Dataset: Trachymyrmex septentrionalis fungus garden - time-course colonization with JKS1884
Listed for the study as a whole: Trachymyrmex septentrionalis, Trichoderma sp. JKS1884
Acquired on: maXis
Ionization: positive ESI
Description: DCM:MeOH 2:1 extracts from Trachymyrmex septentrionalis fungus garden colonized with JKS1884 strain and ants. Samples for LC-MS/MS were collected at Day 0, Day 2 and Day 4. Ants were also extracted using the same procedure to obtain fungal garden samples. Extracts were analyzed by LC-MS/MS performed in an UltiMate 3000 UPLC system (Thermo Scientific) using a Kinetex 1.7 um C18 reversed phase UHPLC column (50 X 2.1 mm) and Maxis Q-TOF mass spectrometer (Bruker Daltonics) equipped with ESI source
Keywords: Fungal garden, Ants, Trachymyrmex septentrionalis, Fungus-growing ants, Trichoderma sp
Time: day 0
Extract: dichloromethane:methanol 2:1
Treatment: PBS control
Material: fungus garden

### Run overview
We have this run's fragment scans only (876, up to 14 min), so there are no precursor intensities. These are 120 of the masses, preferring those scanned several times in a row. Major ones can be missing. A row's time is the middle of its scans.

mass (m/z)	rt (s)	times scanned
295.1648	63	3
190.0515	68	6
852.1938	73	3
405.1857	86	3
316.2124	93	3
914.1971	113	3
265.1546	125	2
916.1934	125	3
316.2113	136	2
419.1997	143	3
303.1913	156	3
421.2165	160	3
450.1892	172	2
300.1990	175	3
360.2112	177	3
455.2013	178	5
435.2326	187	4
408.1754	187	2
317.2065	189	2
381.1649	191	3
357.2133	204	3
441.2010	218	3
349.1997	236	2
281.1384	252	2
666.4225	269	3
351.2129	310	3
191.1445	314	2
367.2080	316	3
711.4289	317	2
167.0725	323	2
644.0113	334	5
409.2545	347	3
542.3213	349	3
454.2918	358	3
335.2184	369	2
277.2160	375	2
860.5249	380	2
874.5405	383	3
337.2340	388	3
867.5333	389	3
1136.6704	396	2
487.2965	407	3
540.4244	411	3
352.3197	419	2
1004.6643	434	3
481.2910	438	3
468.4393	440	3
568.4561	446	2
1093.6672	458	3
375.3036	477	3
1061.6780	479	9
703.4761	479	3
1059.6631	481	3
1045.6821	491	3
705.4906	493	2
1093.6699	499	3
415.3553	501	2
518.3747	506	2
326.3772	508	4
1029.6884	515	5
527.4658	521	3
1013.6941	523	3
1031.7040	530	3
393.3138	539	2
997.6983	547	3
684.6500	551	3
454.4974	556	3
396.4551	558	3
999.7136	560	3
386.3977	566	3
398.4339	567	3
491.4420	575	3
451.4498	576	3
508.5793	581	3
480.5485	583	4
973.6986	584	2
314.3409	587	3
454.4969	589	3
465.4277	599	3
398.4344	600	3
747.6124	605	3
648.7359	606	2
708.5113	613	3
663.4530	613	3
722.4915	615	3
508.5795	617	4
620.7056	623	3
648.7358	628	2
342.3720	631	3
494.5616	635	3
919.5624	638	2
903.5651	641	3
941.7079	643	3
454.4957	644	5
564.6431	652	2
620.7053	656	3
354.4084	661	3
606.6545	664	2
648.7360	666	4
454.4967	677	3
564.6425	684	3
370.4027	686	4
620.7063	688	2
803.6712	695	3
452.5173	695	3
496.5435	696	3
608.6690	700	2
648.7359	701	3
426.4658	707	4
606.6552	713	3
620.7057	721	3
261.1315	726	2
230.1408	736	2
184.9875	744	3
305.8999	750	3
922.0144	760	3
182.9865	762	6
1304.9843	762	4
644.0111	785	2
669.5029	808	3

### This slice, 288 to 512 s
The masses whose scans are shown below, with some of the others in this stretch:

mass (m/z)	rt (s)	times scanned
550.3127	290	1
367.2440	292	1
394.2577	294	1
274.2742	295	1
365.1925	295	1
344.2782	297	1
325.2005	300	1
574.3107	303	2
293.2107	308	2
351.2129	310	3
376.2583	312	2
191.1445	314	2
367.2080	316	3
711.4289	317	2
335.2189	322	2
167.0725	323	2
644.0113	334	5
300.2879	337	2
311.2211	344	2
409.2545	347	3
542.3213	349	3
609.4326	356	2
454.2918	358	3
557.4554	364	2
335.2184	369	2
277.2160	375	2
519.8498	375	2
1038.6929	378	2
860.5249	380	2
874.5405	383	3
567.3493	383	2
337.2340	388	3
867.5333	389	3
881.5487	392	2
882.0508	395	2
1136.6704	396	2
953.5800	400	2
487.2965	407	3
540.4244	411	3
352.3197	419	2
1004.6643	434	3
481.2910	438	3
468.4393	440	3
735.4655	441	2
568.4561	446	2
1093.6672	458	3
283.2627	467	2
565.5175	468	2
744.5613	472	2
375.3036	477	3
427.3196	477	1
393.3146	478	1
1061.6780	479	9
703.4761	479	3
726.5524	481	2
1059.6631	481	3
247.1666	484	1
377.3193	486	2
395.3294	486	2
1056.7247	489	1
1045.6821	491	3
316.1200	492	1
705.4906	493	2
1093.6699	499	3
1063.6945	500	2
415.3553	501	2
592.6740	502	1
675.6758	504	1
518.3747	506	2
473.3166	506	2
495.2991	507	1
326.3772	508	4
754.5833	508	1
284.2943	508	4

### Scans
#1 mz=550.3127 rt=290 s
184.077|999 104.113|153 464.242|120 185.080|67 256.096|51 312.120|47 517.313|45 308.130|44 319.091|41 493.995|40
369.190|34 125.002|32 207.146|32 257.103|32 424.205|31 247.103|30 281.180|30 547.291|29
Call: Tentatively the lipid PS 20:0 (C26H50NO10P, [M+H-H2O]+).
Assigned peaks: m/z 464.242 C21H39NO8P+ (C5H10O lost) | m/z 184.077 C12H10NO+

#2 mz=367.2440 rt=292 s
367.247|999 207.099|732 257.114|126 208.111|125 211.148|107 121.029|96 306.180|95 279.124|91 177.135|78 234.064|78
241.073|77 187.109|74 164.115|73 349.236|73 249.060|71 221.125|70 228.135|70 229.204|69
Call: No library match. Formula: undetermined.

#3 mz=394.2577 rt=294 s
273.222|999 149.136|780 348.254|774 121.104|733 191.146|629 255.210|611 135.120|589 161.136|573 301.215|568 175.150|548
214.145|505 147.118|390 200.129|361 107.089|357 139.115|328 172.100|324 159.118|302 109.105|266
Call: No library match. Formula: undetermined. Mass differences fit CH2O2 to 348.254. By mass alone: 159.118 C12H15+, 147.118 C11H15+.

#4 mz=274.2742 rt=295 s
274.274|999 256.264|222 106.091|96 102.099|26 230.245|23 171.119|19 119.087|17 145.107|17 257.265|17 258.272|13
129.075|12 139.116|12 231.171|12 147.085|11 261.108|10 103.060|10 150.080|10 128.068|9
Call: Ion C16H36NO2+, likely [M+H]+ of C16H35NO2; structure open.
Assigned peaks: m/z 274.274 C16H36NO2+ precursor | m/z 256.264 C16H34NO+ (H2O lost)

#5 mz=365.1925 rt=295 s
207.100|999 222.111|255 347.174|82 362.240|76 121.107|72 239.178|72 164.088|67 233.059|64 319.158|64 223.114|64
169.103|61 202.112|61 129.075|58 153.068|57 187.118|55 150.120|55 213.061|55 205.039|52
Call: Best ion formula, uncertain: C18H30NaO6+.
Assigned peaks: m/z 207.100 C10H16NaO3+ (C8H14O3 lost) | m/z 169.103 C13H13+

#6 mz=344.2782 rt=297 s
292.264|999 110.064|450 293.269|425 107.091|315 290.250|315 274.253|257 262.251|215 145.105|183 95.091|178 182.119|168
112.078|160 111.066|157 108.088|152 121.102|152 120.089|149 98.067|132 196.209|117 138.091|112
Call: Composition C19H38NO4+; not identified further.

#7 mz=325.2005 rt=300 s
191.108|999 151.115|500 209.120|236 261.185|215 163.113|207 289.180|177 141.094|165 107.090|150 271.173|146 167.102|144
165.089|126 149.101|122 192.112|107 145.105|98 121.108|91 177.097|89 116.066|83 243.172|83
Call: Best ion formula, uncertain: C18H29O5+. This spectrum alone may not be enough to confirm it.

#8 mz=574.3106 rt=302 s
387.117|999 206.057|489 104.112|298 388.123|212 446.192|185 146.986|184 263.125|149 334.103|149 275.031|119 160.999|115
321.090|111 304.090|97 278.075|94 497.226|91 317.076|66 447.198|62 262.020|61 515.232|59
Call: Best ion formula, uncertain: C26H50NNaO9P+.

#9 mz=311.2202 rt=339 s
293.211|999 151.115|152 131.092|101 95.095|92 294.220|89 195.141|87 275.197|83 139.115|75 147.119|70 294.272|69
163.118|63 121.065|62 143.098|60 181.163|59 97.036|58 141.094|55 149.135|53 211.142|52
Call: Ion C18H31O4+, likely [M+H]+ of C18H30O4; structure open.
Assigned peaks: m/z 293.211 C18H29O3+ (H2O lost) | m/z 121.065 C8H9O+ (C10H22O3 lost)

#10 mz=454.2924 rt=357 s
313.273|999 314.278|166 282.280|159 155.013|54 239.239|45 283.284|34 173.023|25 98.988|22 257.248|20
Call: LPE 16:0, C21H44NO7P, [M+H]+; lysophosphatidylethanolamine by its class-specific fragments.
Assigned peaks: m/z 282.280 C18H36NO+ (C3H9O6P lost) | m/z 239.239 C16H31O+

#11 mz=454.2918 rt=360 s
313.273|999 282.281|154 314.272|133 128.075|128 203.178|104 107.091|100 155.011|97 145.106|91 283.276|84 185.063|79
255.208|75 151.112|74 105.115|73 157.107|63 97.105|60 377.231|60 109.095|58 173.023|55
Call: Lipid: LPE 16:0 (C21H44NO7P, [M+H]+).
Assigned peaks: m/z 314.272 C18H36NO3+ (C3H9O4P lost) | m/z 282.281 C18H36NO+ (C3H9O6P lost) | m/z 155.011 C3H8O5P+ | m/z 151.112 C10H15O+

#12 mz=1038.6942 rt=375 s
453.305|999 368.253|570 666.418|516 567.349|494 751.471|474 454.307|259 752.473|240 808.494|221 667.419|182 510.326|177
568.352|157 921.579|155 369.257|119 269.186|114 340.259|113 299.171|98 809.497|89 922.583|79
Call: Ion C50H92N11O12+, likely [M+H]+ of C50H91N11O12; structure open.
Assigned peaks: m/z 922.583 C43H76N11O11+ (C7H16O lost) | m/z 921.579 C44H77N10O11+ (C6H15NO lost)
Ranked candidates for C50H91N11O12 [M+H]+: CCCCCCCC(=O)NC(C)(C)C(=O)NCC(=O)NC(C(=O)NC(C)(C)C(=O)NCC(=O)NCC(=O)NC(C(=O)NC(C)(C)C(=O)NCC(=O)NC(C(=O)NC(CO)CC(C)C)C(C)CC)C(C)C)C(C)C, p=0.48 | not listed, p=0.52

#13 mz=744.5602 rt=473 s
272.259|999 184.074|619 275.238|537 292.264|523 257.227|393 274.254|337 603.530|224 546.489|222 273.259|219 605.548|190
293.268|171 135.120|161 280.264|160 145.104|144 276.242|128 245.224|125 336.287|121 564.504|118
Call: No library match. Formula: undetermined. Mass differences fit C6H12O6 to 564.504.

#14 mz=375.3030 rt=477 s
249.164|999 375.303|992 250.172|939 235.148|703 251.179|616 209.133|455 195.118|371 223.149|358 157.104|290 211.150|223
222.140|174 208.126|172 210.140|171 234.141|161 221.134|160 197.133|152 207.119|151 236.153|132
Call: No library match. Ranked ion formulas (unconfirmed): C28H39+ 0.78; C20H43N2O2S+ 0.12. Assuming C28H39+: peaks explained: 251.179 C19H23+, 249.164 C19H21+, 235.148 C18H19+, 223.149 C17H19+, 221.134 C17H17+, 211.150 C16H19+, 209.133 C16H17+, 207.119 C16H15+, 197.133 C15H17+, 195.118 C15H15+.

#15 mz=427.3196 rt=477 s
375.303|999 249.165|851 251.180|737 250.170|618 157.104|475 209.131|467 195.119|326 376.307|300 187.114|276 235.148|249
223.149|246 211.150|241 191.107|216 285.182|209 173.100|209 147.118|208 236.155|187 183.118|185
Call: Composition C28H43O3+; not identified further. A better scan would help confirm this.

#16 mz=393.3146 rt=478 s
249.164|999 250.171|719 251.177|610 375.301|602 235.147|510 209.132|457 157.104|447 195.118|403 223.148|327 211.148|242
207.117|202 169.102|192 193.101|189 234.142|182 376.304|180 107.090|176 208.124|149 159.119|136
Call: Best ion formula, uncertain: C28H41O+. This ion alone may not settle the call.

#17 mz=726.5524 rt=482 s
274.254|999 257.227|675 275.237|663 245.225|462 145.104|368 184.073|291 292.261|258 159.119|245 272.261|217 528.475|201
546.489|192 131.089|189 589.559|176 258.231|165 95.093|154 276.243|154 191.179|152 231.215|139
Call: Ion C41H76NO9+, likely [M+H]+ of C41H75NO9; structure open. Likely class: Sphingolipids.
Assigned peaks: m/z 589.559 C39H73O3+ (C2H3NO6 lost) | m/z 546.489 C35H64NO3+ (C6H12O6 lost) | m/z 275.237 C19H31O+ | m/z 274.254 C19H32N+ | m/z 272.261 C16H34NO2+ | m/z 257.227 C19H29+ | m/z 191.179 C14H23+

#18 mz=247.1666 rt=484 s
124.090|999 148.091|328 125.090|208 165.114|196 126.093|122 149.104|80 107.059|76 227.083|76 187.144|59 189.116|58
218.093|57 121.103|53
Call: Composition C12H19N6+; not identified further. A better scan would help confirm this. Much of the strong signal is not assigned to this ion.

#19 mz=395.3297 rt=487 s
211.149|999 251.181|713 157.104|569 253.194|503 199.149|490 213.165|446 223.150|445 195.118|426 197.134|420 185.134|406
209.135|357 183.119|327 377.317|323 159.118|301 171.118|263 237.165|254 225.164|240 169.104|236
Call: Composition C28H43O+; not identified further. Likely class: Steroids and steroid derivatives.
Assigned peaks: m/z 251.181 C19H23+ (C9H20O lost) | m/z 237.165 C18H21+ (C10H22O lost) | m/z 225.164 C17H21+ (C11H22O lost) | m/z 223.150 C17H19+ (C11H24O lost) | m/z 213.165 C16H21+ (C12H22O lost) | m/z 211.149 C16H19+ (C12H24O lost) | m/z 199.149 C15H19+ (C13H24O lost) | m/z 197.134 C15H17+ (C13H26O lost) | m/z 195.118 C15H15+ | m/z 185.134 C14H17+ | m/z 183.119 C14H15+ | m/z 171.118 C13H15+ | m/z 159.118 C12H15+
Ranked candidates: Cerevisterol, CC(C)C(C)C=CC(C)C1CCC2C3=CC(O)C4(O)CC(O)CCC4(C)C3CCC21C as [M+H-2H2O]+, p=0.21 | ergosta-5,7,22,24(28)-tetraen-3beta-ol, C=C(C=CC(C)C1CCC2C3=CC=C4CC(O)CCC4(C)C3CCC21C)C(C)C as [M+H]+, p=0.14 | 2beta,3beta,12alpha-trihydroxyergosta-7,22-diene, CC(C)C(C)C=CC(C)C1CCC2C3=CCC4CC(O)C(O)CC4(C)C3CC(O)C21C as [M+H-2H2O]+, p=0.06 | not listed, p=0.59

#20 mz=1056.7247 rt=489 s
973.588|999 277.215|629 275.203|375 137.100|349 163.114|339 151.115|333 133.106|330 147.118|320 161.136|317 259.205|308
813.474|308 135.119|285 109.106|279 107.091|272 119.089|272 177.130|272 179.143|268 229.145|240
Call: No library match. Formula: undetermined. By mass alone: 147.118 C11H15+.

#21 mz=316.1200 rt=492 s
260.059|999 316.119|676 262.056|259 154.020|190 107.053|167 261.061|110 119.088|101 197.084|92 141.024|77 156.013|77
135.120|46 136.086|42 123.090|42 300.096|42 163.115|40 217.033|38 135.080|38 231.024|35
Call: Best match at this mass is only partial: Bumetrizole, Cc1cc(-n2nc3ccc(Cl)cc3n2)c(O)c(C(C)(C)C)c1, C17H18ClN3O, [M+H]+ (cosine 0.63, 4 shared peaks). Formula: undetermined. Mass differences fit C4H8 to 260.059.

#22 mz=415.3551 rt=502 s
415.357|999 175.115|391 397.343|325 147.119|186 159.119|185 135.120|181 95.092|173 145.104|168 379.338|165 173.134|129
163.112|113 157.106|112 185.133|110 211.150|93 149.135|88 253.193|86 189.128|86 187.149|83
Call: Composition C28H47O2+; not identified further. A better scan would help confirm this.

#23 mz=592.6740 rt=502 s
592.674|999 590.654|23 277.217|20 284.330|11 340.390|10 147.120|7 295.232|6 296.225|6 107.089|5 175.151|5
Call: Best ion formula, uncertain: C41H86N+.

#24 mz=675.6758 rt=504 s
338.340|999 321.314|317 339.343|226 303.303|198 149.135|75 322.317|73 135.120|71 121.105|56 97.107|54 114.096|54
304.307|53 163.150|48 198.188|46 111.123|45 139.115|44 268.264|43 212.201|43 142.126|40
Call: Composition C44H87N2O2+; not identified further. This ion alone may not settle the call.

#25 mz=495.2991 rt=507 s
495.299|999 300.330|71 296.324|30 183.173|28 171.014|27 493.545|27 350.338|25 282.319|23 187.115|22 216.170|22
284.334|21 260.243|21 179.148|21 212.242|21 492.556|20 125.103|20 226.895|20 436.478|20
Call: Composition C29H45NaO3P+; not identified further. This ion alone may not settle the call.

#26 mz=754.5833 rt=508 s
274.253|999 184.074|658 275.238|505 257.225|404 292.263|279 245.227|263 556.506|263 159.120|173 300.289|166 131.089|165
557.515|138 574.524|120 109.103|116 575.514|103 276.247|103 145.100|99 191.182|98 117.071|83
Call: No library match. Formula: undetermined. Mass differences fit C6H12O6 to 574.524. By mass alone: 117.071 C9H9+, 109.103 C8H13+.

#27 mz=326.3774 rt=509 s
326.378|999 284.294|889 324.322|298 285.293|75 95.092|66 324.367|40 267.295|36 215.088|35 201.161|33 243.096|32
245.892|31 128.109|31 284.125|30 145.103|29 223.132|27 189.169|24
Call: Best ion formula, uncertain: C22H48N+. A better scan would help confirm this.

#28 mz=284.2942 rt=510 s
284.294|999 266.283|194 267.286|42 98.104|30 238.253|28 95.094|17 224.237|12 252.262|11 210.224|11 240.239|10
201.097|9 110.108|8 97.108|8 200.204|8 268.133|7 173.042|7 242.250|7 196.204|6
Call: Composition C18H38NO+; not identified further. A better scan would help confirm this.

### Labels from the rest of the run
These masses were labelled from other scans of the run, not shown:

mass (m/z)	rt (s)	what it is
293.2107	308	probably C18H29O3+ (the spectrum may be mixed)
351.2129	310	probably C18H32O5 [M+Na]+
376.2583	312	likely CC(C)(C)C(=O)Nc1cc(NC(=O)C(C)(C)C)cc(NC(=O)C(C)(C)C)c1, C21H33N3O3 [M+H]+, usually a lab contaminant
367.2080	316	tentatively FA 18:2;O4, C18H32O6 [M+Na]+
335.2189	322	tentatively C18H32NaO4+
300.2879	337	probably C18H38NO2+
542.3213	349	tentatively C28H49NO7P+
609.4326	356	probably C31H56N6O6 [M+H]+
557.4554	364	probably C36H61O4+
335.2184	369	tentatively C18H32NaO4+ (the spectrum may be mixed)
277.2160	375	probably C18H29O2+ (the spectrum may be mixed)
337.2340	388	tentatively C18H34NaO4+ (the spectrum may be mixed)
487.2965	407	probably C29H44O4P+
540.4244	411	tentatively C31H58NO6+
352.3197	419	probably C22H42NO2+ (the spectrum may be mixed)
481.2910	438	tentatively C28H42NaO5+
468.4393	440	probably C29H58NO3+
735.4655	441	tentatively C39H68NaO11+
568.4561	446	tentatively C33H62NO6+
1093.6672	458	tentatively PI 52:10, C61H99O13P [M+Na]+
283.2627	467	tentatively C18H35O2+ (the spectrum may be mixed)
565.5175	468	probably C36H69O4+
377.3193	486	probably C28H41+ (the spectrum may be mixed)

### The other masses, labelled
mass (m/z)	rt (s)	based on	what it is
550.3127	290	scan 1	tentatively PS 20:0, C26H50NO10P [M+H-H2O]+
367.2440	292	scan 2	unlabelled
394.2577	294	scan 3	unlabelled
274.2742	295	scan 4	probably C16H35NO2 [M+H]+
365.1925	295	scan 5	tentatively C18H30NaO6+
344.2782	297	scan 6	probably C19H38NO4+
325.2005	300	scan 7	tentatively C18H29O5+
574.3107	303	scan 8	tentatively C26H50NNaO9P+
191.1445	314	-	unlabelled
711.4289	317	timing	probably [2M+Na]+ of the molecule that gives 367.2080 (tentatively FA 18:2;O4)
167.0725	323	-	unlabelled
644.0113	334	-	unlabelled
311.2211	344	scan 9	probably C18H30O4 [M+H]+
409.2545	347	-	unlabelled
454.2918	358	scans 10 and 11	LPE 16:0, C21H44NO7P [M+H]+
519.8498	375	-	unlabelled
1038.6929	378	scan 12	probably C50H91N11O12 [M+H]+
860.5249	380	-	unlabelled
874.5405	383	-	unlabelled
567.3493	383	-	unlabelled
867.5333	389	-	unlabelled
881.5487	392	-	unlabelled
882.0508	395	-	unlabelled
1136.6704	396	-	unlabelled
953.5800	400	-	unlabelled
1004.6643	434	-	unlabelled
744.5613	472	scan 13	unlabelled
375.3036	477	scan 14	unlabelled
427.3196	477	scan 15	probably C28H43O3+
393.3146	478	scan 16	tentatively C28H41O+
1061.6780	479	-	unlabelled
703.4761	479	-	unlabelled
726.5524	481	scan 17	probably C41H75NO9 [M+H]+
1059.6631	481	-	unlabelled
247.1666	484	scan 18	probably C12H19N6+ (the spectrum may be mixed)
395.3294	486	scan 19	C28H43O+
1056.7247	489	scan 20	unlabelled
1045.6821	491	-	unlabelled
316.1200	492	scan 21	unlabelled
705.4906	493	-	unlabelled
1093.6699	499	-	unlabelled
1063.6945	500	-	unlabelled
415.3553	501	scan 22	probably C28H47O2+
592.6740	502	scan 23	tentatively C41H86N+
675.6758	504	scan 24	probably C44H87N2O2+
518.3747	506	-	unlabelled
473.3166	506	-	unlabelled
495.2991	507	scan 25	probably C29H45NaO3P+
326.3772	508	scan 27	tentatively C22H48N+
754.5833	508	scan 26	unlabelled
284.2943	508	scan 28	probably C18H38NO+

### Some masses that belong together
- At 316 s, 2 masses probably come from one molecule, tentatively FA 18:2;O4 (C18H32O6): 367.2080 [M+Na]+ and 711.4289 [2M+Na]+.